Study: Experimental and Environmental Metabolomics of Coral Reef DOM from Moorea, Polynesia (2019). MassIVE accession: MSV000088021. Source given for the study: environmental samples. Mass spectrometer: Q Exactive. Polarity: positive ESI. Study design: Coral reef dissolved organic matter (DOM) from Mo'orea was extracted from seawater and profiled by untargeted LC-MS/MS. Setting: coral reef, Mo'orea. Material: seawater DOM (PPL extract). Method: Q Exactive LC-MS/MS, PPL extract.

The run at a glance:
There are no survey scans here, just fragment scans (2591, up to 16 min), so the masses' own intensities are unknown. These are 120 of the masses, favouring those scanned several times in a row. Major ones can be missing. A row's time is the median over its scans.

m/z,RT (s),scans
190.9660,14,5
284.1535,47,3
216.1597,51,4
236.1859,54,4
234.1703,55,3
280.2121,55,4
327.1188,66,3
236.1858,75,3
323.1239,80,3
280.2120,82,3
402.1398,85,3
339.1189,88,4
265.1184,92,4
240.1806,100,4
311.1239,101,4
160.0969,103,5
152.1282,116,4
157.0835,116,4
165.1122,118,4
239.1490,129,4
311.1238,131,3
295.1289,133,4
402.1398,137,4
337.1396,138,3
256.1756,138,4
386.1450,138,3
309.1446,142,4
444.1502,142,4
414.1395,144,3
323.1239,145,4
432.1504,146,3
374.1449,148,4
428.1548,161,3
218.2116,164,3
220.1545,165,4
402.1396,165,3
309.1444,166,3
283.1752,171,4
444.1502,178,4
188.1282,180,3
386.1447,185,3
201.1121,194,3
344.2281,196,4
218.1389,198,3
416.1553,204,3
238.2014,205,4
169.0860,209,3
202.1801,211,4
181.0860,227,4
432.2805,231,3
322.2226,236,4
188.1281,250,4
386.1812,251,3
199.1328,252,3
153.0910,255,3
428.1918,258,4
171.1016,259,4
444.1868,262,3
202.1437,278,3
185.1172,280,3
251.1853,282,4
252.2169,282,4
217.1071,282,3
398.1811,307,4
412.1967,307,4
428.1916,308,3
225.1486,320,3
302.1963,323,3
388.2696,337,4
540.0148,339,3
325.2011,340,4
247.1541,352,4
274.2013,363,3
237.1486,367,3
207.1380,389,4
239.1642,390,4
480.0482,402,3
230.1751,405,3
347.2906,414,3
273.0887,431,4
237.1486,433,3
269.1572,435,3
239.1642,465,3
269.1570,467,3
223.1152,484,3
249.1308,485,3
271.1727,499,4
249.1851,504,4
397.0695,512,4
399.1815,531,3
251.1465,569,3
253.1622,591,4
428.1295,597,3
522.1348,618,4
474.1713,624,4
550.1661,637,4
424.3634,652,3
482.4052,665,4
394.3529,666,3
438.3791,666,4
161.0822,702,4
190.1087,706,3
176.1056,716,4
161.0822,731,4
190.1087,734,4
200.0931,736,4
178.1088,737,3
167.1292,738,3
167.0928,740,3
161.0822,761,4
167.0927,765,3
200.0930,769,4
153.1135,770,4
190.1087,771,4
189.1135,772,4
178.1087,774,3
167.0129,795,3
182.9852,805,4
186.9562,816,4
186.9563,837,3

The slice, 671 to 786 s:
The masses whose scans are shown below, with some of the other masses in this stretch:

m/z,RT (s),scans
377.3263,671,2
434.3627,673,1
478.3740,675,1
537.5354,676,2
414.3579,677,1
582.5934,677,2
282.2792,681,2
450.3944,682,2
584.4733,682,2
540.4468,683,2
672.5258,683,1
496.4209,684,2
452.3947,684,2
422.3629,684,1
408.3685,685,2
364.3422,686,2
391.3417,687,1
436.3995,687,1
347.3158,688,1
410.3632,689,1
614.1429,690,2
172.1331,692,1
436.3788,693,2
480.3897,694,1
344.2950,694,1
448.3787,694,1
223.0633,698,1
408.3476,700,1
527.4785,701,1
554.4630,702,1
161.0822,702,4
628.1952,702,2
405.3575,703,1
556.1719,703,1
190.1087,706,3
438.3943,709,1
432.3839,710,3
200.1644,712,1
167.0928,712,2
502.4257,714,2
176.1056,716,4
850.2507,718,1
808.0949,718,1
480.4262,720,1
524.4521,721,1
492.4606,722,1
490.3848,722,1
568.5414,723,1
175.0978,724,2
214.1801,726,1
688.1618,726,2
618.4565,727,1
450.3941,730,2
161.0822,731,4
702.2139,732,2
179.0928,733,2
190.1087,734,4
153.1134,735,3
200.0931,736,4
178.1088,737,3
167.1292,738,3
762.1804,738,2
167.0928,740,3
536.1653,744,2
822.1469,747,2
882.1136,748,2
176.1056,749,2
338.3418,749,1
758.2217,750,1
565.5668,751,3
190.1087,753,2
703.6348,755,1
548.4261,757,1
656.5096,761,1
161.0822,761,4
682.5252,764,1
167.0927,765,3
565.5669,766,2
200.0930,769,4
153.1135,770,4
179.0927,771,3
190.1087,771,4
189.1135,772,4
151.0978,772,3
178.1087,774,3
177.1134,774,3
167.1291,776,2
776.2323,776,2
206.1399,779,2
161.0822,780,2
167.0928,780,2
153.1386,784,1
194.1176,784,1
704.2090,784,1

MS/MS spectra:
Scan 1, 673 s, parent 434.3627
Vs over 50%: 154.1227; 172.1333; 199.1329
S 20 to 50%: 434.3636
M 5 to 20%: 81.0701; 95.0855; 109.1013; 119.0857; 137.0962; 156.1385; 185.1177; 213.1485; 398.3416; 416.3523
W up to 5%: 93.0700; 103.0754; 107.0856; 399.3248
The ion is C27H48NO3+.
Fragment ions:
m/z 81.0701 C6H9+
m/z 93.0700 C7H9+
m/z 95.0855 C7H11+
m/z 103.0754 C5H11O2+
m/z 107.0856 C8H11+
m/z 109.1013 C8H13+
m/z 119.0857 C9H11+
m/z 137.0962 C9H13O+
m/z 154.1227 C9H16NO+
m/z 156.1385 C9H18NO+
m/z 172.1333 C9H18NO2+
m/z 185.1177 C10H17O3+
m/z 199.1329 C11H19O3+
m/z 213.1485 C12H21O3+
m/z 398.3416 C27H44NO+
m/z 416.3523 C27H46NO2+
m/z 434.3636 precursor

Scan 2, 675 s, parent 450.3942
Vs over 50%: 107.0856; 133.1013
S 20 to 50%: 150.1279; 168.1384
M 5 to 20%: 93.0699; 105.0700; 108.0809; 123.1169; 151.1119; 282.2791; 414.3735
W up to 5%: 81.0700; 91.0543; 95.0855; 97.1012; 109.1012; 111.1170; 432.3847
Ion C28H52NO3+, likely [M+H]+ of C28H51NO3; structure open.
Fragment ions:
m/z 81.0700 C6H9+
m/z 93.0699 C7H9+
m/z 105.0700 C8H9+
m/z 107.0856 C8H11+
m/z 108.0809 C7H10N+
m/z 123.1169 C9H15+
m/z 133.1013 C10H13+
m/z 150.1279 C10H16N+
m/z 151.1119 C10H15O+
m/z 168.1384 C10H18NO+
m/z 282.2791 C18H36NO+
m/z 414.3735 C28H48NO+

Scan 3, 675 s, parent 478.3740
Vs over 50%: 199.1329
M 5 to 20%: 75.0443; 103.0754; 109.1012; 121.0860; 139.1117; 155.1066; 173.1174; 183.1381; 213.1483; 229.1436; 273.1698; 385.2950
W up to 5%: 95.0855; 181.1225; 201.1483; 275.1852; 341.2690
Ion C25H52NO7+, likely [M+NH4]+ of C25H48O7; structure open.
Fragment ions:
m/z 75.0443 C3H7O2+
m/z 103.0754 C5H11O2+
m/z 109.1012 C8H13+
m/z 139.1117 C9H15O+
m/z 155.1066 C9H15O2+
m/z 173.1174 C9H17O3+
m/z 183.1381 C11H19O2+
m/z 199.1329 C11H19O3+
m/z 201.1483 C11H21O3+
m/z 213.1483 C12H21O3+
m/z 229.1436 C12H21O4+
m/z 385.2950 C22H41O5+

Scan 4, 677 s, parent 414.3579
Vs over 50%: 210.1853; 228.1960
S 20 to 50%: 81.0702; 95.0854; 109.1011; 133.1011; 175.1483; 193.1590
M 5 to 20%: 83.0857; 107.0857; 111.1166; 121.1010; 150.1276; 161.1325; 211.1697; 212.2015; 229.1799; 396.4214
Tentative composition C24H48NO4+.
Fragment ions:
m/z 81.0702 C6H9+
m/z 83.0857 C6H11+
m/z 95.0854 C7H11+
m/z 107.0857 C8H11+
m/z 109.1011 C8H13+
m/z 111.1166 C8H15+
m/z 133.1011 C10H13+
m/z 150.1276 C10H16N+
m/z 161.1325 C12H17+
m/z 175.1483 C13H19+
m/z 193.1590 C13H21O+
m/z 210.1853 C13H24NO+
m/z 211.1697 C13H23O2+
m/z 212.2015 C13H26NO+
m/z 228.1960 C13H26NO2+
m/z 229.1799 C13H25O3+

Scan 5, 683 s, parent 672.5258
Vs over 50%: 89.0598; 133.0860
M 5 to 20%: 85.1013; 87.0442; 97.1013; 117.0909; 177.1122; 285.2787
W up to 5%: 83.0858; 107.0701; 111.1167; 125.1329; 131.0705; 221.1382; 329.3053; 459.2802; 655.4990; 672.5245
Ion C34H74NO11+, likely [M+NH4]+ of C34H70O11; structure open.
Candidates for C34H70O11 [M+NH4]+, with the chance of each:
0.50 CCCCCCCCCCCCCCOCCOCCOCCOCCOCCOCCOCCOCCOCCOCCO
0.50 something else
Fragment ions:
m/z 83.0858 C6H11+
m/z 85.1013 C6H13+
m/z 87.0442 C4H7O2+
m/z 89.0598 C4H9O2+
m/z 97.1013 C7H13+
m/z 111.1167 C8H15+
m/z 117.0909 C6H13O2+
m/z 133.0860 C6H13O3+
m/z 177.1122 C8H17O4+
m/z 285.2787 C18H37O2+
m/z 459.2802 C20H43O11+
m/z 672.5245 precursor

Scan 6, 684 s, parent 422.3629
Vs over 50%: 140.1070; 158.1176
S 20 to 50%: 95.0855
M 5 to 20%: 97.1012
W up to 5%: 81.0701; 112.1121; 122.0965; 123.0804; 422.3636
Ion C26H48NO3+, likely [M+H]+ of C26H47NO3; structure open.
Fragment ions:
m/z 95.0855 C7H11+
m/z 97.1012 C7H13+
m/z 123.0804 C8H11O+
m/z 140.1070 C8H14NO+
m/z 158.1176 C8H16NO2+
m/z 422.3636 precursor

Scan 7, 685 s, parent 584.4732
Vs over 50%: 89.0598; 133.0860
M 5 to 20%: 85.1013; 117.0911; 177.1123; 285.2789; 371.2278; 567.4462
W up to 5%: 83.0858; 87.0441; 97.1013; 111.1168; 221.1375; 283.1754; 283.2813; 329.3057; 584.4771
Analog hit: Polidocanol | CCCCCCCCCCCCOCCOCCOCCOCCOCCOCCOCCOCCOCCO | [M+NH4]+ | delta -15.9949 | -O. Likely C30H62O9, observed as [M+NH4]+. Reads as one oxygen fewer (a deoxy form). Treat the relationship as a lead only.
Fragment ions:
m/z 83.0858 C6H11+
m/z 85.1013 C6H13+
m/z 87.0441 C4H7O2+
m/z 89.0598 C4H9O2+
m/z 97.1013 C7H13+
m/z 111.1168 C8H15+
m/z 117.0911 C6H13O2+
m/z 133.0860 C6H13O3+
m/z 177.1123 C8H17O4+
m/z 221.1375 C10H21O5+
m/z 283.1754 C12H27O7+
m/z 285.2789 C18H37O2+
m/z 371.2278 C16H35O9+
m/z 567.4462 C30H63O9+
m/z 584.4771 precursor

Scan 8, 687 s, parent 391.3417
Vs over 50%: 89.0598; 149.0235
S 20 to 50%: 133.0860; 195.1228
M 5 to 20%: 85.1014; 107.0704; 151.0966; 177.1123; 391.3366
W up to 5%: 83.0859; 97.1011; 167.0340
The ion is C22H47O5+. Likely class: Organooxygen compounds.
Fragment ions:
m/z 85.1014 C6H13+
m/z 97.1011 C7H13+
m/z 107.0704 C4H11O3+
m/z 151.0966 C6H15O4+
m/z 195.1228 C8H19O5+

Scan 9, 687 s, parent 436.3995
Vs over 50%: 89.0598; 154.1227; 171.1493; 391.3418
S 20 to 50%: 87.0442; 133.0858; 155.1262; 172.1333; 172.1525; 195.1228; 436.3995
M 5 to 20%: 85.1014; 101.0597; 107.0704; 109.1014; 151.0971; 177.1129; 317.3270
The ion is C24H54NO5+.
Fragment ions:
m/z 85.1014 C6H13+
m/z 87.0442 C4H7O2+
m/z 101.0597 C5H9O2+
m/z 107.0704 C4H11O3+
m/z 109.1014 C8H13+
m/z 151.0971 C6H15O4+
m/z 154.1227 C9H16NO+
m/z 172.1333 C9H18NO2+
m/z 195.1228 C8H19O5+
m/z 391.3418 C22H47O5+
m/z 436.3995 precursor

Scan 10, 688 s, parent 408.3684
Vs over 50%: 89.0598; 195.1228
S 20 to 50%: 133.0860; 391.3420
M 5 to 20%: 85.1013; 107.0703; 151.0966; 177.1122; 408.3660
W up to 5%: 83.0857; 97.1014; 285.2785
Tentatively 2-[2-[2-(2-tetradecoxyethoxy)ethoxy]ethoxy]ethanol, CCCCCCCCCCCCCCOCCOCCOCCOCCO or a related isomer (C22H46O5, [M+NH4]+). Likely class: Organooxygen compounds.
Fragment ions:
m/z 85.1013 C6H13+
m/z 107.0703 C4H11O3+
m/z 151.0966 C6H15O4+
m/z 195.1228 C8H19O5+
m/z 391.3420 C22H47O5+
m/z 408.3660 precursor

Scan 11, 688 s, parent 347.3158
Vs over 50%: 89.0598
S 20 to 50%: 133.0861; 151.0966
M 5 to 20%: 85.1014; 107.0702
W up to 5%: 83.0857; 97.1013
The ion is C20H43O4+.
Fragment ions:
m/z 85.1014 C6H13+
m/z 97.1013 C7H13+
m/z 107.0702 C4H11O3+
m/z 151.0966 C6H15O4+

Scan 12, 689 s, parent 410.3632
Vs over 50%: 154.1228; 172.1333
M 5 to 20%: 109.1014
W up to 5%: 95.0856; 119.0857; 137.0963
Ion C25H48NO3+, likely [M+H]+ of C25H47NO3; structure open.
Candidates for C25H47NO3 [M+H]+, with the chance of each:
0.15 CCCCCCCCCCCCCCCC(=O)NCC1(CC(=O)O)CCCCC1 (in silico)
0.05 2-(hexadecanoylamino)-6-methyl-5-methylideneheptanoic acid, C=C(CCC(NC(=O)CCCCCCCCCCCCCCC)C(=O)O)C(C)C
0.80 something else
Fragment ions:
m/z 109.1014 C8H13+
m/z 154.1228 C9H16NO+
m/z 172.1333 C9H18NO2+

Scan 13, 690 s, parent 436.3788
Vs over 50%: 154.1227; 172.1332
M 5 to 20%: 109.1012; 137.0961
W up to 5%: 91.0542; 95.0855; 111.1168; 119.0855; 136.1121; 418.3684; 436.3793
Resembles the [M+H]+ spectrum of FA 18:1 amide of gamma-aminobutyric acid (m/z 368.3159); the precursor differs by +C5H8. Likely C27H49NO3, observed as [M+H]+. The link is tentative.
Fragment ions:
m/z 95.0855 C7H11+
m/z 109.1012 C8H13+
m/z 137.0961 C9H13O+
m/z 154.1227 C9H16NO+
m/z 172.1332 C9H18NO2+
m/z 436.3793 precursor

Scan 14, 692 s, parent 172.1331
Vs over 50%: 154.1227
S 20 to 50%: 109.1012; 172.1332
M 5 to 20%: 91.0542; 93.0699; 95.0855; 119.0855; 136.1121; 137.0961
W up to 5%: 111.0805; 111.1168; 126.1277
gabapentin, C9H17NO2, [M+H]+, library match (level 2). SMILES NCC1(CC(=O)O)CCCCC1.
Fragment ions:
m/z 91.0542 C7H7+
m/z 93.0699 C7H9+
m/z 95.0855 C7H11+
m/z 109.1012 C8H13+
m/z 119.0855 C9H11+
m/z 126.1277 C8H16N+
m/z 136.1121 C9H14N+
m/z 137.0961 C9H13O+
m/z 154.1227 C9H16NO+
m/z 172.1332 precursor

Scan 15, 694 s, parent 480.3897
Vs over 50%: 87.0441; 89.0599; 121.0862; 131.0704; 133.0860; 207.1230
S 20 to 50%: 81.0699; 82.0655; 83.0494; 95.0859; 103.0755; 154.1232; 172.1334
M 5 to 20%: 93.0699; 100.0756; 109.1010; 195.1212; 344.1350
The ion is C25H54NO7+.
Fragment ions:
m/z 81.0699 C6H9+
m/z 83.0494 C5H7O+
m/z 87.0441 C4H7O2+
m/z 93.0699 C7H9+
m/z 95.0859 C7H11+
m/z 103.0755 C5H11O2+
m/z 109.1010 C8H13+
m/z 131.0704 C6H11O3+
m/z 154.1232 C9H16NO+
m/z 172.1334 C9H18NO2+
m/z 207.1230 C9H19O5+

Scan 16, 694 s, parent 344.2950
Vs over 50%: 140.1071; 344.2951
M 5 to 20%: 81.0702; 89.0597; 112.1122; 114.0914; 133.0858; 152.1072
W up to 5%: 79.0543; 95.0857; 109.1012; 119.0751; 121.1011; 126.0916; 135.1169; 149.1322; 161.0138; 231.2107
Tentative composition C23H38NO+.
Candidates for C23H37NO [M+H]+, with the chance of each:
0.24 CC(C)=CCCC(C)=CCCC(C)=CCCC(C)=CC1=NC(C)CO1
0.76 something else
Fragment ions:
m/z 81.0702 C6H9+
m/z 95.0857 C7H11+
m/z 112.1122 C7H14N+
m/z 114.0914 C6H12NO+
m/z 140.1071 C8H14NO+
m/z 152.1072 C9H14NO+
m/z 344.2951 precursor

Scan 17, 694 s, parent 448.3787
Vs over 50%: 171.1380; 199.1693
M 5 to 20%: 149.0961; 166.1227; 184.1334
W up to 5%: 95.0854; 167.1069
Tentative composition C28H50NO3+.
Fragment ions:
m/z 149.0961 C10H13O+
m/z 166.1227 C10H16NO+
m/z 171.1380 C10H19O2+
m/z 184.1334 C10H18NO2+
m/z 199.1693 C12H23O2+

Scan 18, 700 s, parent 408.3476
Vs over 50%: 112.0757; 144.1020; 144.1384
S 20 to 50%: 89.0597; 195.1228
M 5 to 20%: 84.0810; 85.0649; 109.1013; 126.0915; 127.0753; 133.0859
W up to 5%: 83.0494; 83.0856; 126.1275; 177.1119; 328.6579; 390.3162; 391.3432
The ion is C25H46NO3+.
Fragment ions:
m/z 83.0494 C5H7O+
m/z 83.0856 C6H11+
m/z 84.0810 C5H10N+
m/z 85.0649 C5H9O+
m/z 109.1013 C8H13+
m/z 112.0757 C6H10NO+
m/z 126.0915 C7H12NO+
m/z 127.0753 C7H11O2+
m/z 144.1020 C7H14NO2+
m/z 144.1384 C8H18NO+

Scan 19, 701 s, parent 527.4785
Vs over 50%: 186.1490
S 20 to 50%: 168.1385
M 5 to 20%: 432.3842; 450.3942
The ion is C31H63N2O4+. Likely class: Fatty Acyls.
Fragment ions:
m/z 168.1385 C10H18NO+
m/z 186.1490 C10H20NO2+
m/z 432.3842 C28H50NO2+
m/z 450.3942 C28H52NO3+

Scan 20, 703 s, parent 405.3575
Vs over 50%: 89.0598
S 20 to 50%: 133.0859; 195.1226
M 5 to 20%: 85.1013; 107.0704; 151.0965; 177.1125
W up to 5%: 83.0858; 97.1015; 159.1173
Tentatively 2-[2-[2-(2-pentadecoxyethoxy)ethoxy]ethoxy]ethanol, CCCCCCCCCCCCCCCOCCOCCOCCOCCO or a related isomer (C23H48O5, [M+H]+). Likely class: Organooxygen compounds.
Fragment ions:
m/z 85.1013 C6H13+
m/z 97.1015 C7H13+
m/z 107.0704 C4H11O3+
m/z 151.0965 C6H15O4+
m/z 195.1226 C8H19O5+

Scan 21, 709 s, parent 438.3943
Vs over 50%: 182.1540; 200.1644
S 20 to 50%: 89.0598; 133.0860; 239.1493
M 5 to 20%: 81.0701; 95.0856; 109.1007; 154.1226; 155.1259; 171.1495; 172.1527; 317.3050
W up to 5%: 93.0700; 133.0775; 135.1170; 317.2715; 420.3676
Ion C27H52NO3+, likely [M+H]+ of C27H51NO3; structure open.
Fragment ions:
m/z 81.0701 C6H9+
m/z 93.0700 C7H9+
m/z 95.0856 C7H11+
m/z 109.1007 C8H13+
m/z 154.1226 C9H16NO+
m/z 182.1540 C11H20NO+
m/z 200.1644 C11H22NO2+
m/z 317.3050 C19H41O3+

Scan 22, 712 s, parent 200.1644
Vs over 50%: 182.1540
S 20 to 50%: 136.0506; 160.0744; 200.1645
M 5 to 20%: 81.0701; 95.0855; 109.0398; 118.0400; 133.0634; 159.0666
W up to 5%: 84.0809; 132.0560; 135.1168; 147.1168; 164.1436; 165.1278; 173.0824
Ion C11H22NO2+, likely [M+H]+ of C11H21NO2; structure open.
Fragment ions:
m/z 81.0701 C6H9+
m/z 84.0809 C5H10N+
m/z 95.0855 C7H11+
m/z 135.1168 C10H15+
m/z 147.1168 C11H15+
m/z 182.1540 C11H20NO+
m/z 200.1645 precursor

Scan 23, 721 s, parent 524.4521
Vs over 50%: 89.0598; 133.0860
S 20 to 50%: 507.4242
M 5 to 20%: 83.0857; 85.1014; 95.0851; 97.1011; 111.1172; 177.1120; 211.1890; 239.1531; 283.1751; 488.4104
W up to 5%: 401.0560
Tentatively CCCCCCCCCCCCCCCCOCCOCCOCCOCCOCCOCCO or a related isomer (C28H58O7, [M+NH4]+).
Fragment ions:
m/z 83.0857 C6H11+
m/z 85.1014 C6H13+
m/z 95.0851 C7H11+
m/z 97.1011 C7H13+
m/z 111.1172 C8H15+
m/z 283.1751 C12H27O7+

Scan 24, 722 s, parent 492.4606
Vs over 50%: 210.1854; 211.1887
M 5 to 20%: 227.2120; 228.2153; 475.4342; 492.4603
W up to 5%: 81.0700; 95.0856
Tentative composition C31H59N2O2+. The selected precursor is its M+1 isotope peak.

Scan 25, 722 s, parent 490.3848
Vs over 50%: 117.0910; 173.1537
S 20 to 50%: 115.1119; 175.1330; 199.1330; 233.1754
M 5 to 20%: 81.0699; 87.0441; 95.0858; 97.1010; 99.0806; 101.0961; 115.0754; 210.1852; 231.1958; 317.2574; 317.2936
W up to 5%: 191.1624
Fragments with one fitting formula: 173.1537 C10H21O2+, 117.0910 C6H13O2+, 115.1119 C7H15O+, 115.0754 C6H11O2+, 101.0961 C6H13O+, 99.0806 C6H11O+, 97.1010 C7H13+, 95.0858 C7H11+, 87.0441 C4H7O2+, 81.0699 C6H9+. Candidate ion formulas, none certain: C25H52N3O6+, score 0.18. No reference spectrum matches.

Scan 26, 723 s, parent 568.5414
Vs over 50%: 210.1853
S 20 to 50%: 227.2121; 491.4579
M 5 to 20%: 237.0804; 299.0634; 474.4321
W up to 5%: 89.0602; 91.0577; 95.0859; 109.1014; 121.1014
Candidate ion formulas, none certain: C34H70N3O3+, score 0.22. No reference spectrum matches.

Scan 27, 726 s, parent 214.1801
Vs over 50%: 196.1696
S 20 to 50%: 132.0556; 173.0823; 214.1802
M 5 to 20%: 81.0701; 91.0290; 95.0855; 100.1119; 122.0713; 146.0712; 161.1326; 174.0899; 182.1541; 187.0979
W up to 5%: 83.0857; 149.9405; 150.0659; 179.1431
Tentative composition C12H24NO2+. This spectrum alone may not be enough to confirm it.
Fragment ions:
m/z 81.0701 C6H9+
m/z 83.0857 C6H11+
m/z 95.0855 C7H11+
m/z 100.1119 C6H14N+
m/z 161.1326 C12H17+
m/z 179.1431 C12H19O+
m/z 182.1541 C11H20NO+
m/z 196.1696 C12H22NO+
m/z 214.1802 precursor

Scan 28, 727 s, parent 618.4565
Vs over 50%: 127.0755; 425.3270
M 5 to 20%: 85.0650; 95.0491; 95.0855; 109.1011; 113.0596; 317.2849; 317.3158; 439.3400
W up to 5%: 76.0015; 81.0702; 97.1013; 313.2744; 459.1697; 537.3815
Fragments with one fitting formula: 127.0755 C7H11O2+, 113.0596 C6H9O2+, 109.1011 C8H13+, 95.0855 C7H11+, 95.0491 C6H7O+, 85.0650 C5H9O+. No confident formula. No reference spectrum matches.

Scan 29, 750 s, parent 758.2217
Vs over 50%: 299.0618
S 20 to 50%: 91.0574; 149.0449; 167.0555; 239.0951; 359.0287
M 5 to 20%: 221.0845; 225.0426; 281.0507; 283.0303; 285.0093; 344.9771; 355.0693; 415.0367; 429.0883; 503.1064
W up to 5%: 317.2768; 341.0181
Likely siloxane background ion.

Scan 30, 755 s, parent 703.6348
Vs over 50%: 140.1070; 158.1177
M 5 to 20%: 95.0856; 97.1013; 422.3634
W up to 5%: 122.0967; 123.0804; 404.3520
Candidate ion formulas, none certain: C44H83N2O4+, score 0.77. Under C44H83N2O4+: fragment formulas: 422.3634 C26H48NO3+, 158.1177 C8H16NO2+, 140.1070 C8H14NO+, 97.1013 C7H13+, 95.0856 C7H11+. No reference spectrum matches.

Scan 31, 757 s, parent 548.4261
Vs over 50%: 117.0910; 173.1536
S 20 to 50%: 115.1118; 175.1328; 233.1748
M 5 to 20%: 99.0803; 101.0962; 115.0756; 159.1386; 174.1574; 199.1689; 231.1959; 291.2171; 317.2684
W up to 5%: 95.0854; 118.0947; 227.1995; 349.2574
Fragments with one fitting formula: 173.1536 C10H21O2+, 117.0910 C6H13O2+, 115.1118 C7H15O+, 115.0756 C6H11O2+, 101.0962 C6H13O+, 99.0803 C6H11O+. No confident formula. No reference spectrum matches.

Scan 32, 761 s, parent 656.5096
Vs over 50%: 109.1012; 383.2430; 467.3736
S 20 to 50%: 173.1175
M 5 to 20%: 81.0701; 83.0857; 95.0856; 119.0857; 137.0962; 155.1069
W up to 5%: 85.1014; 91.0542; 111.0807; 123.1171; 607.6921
Tentative composition C37H70NO8+.
Fragment ions:
m/z 81.0701 C6H9+
m/z 83.0857 C6H11+
m/z 95.0856 C7H11+
m/z 109.1012 C8H13+
m/z 119.0857 C9H11+
m/z 137.0962 C9H13O+
m/z 155.1069 C9H15O2+
m/z 173.1175 C9H17O3+
m/z 383.2430 C21H35O6+
m/z 467.3736 C28H51O5+

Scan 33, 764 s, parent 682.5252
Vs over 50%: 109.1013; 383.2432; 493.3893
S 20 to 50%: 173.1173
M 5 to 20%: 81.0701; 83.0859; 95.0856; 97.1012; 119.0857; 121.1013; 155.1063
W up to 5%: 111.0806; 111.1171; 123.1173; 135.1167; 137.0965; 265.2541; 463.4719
Tentative composition C39H72NO8+.
Fragment ions:
m/z 81.0701 C6H9+
m/z 83.0859 C6H11+
m/z 95.0856 C7H11+
m/z 97.1012 C7H13+
m/z 109.1013 C8H13+
m/z 111.0806 C7H11O+
m/z 119.0857 C9H11+
m/z 123.1173 C9H15+
m/z 135.1167 C10H15+
m/z 155.1063 C9H15O2+
m/z 173.1173 C9H17O3+
m/z 383.2432 C21H35O6+
m/z 493.3893 C30H53O5+

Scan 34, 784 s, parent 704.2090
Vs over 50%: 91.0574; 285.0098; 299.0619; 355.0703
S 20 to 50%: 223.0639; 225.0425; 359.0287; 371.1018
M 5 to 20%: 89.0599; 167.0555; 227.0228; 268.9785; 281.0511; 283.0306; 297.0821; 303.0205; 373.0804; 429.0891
Likely siloxane background ion.

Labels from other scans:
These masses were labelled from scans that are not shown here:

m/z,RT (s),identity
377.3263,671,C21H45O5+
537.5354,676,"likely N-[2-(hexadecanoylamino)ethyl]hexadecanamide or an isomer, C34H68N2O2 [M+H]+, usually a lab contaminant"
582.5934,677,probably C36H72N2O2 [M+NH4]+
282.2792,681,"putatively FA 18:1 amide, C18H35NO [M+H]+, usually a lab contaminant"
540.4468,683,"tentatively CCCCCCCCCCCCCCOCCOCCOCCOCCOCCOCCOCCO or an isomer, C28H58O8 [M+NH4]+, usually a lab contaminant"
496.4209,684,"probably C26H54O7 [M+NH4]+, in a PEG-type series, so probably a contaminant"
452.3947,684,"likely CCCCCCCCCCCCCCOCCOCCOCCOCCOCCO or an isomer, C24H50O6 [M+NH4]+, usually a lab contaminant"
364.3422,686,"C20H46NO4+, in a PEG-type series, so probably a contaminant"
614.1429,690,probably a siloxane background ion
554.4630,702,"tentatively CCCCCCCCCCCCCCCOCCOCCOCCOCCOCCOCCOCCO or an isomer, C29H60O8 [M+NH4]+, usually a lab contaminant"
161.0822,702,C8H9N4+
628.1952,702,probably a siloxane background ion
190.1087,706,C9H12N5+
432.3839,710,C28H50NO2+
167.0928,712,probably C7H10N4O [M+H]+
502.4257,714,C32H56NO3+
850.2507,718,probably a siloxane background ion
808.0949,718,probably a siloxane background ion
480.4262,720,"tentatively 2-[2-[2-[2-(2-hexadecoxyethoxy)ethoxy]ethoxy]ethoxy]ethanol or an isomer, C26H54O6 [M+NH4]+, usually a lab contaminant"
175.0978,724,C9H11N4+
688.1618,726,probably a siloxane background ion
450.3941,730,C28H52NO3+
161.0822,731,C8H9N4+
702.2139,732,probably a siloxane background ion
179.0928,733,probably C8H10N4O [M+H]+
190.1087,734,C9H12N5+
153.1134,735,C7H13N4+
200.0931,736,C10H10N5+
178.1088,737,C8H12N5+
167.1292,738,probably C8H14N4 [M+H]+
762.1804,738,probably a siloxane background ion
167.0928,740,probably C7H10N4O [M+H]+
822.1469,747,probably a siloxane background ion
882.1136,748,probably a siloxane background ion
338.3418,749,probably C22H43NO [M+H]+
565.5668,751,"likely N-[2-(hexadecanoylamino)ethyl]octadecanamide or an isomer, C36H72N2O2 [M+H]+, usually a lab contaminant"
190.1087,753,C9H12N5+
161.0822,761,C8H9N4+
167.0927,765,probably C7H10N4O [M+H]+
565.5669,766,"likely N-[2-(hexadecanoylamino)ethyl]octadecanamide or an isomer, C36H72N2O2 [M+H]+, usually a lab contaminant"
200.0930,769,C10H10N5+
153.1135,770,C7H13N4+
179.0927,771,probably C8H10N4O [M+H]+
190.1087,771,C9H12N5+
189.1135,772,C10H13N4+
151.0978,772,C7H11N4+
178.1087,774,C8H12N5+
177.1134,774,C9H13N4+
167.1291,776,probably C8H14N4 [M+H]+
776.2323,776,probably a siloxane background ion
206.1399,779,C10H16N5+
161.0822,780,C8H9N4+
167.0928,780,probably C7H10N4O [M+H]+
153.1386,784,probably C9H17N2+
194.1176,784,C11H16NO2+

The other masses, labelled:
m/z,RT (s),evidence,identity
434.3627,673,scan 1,C27H48NO3+
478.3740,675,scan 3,probably C25H48O7 [M+NH4]+
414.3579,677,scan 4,tentatively C24H48NO4+
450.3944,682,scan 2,probably C28H51NO3 [M+H]+
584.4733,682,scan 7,"probably C30H62O9 [M+NH4]+, in a PEG-type series, so probably a contaminant"
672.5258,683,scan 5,"probably C34H70O11 [M+NH4]+, in a PEG-type series, so probably a contaminant"
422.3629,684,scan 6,probably C26H47NO3 [M+H]+
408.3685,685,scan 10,"tentatively 2-[2-[2-(2-tetradecoxyethoxy)ethoxy]ethoxy]ethanol or an isomer, C22H46O5 [M+NH4]+, usually a lab contaminant"
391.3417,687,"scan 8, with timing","probably [M+H]+ of the molecule that gives 408.3685 (C22H46O5), usually a lab contaminant"
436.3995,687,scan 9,C24H54NO5+
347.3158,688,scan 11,C20H43O4+
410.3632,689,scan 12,probably C25H47NO3 [M+H]+
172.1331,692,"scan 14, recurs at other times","putatively gabapentin, C9H17NO2 [M+H]+ (perhaps background, or a peak's tail)"
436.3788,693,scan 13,probably C27H49NO3 [M+H]+
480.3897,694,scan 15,C25H54NO7+
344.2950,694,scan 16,tentatively C23H38NO+
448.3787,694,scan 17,tentatively C28H50NO3+
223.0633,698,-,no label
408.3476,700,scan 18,C25H46NO3+
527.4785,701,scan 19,C31H63N2O4+
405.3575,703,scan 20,"tentatively 2-[2-[2-(2-pentadecoxyethoxy)ethoxy]ethoxy]ethanol or an isomer, C23H48O5 [M+H]+, usually a lab contaminant"
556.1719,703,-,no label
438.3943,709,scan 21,probably C27H51NO3 [M+H]+
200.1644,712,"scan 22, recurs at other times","probably C11H21NO2 [M+H]+ (perhaps background, or a peak's tail)"
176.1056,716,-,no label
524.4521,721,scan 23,"tentatively CCCCCCCCCCCCCCCCOCCOCCOCCOCCOCCOCCO or an isomer, C28H58O7 [M+NH4]+, usually a lab contaminant"
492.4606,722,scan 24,perhaps an isotope peak of C31H59N2O2+
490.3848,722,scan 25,no label
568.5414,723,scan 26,no label
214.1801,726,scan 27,tentatively C12H24NO2+
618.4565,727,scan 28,no label
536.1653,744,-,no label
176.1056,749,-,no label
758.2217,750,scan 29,probably a siloxane background ion
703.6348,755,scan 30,no label
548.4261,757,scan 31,no label
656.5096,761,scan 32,tentatively C37H70NO8+
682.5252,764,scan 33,tentatively C39H72NO8+
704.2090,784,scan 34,probably a siloxane background ion

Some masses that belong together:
- At 685 s, 2 masses probably come from one molecule, tentatively 2-[2-[2-(2-tetradecoxyethoxy)ethoxy]ethoxy]ethanol or an isomer (C22H46O5), usually a lab contaminant: 408.3685 [M+NH4]+ and 391.3417 [M+H]+.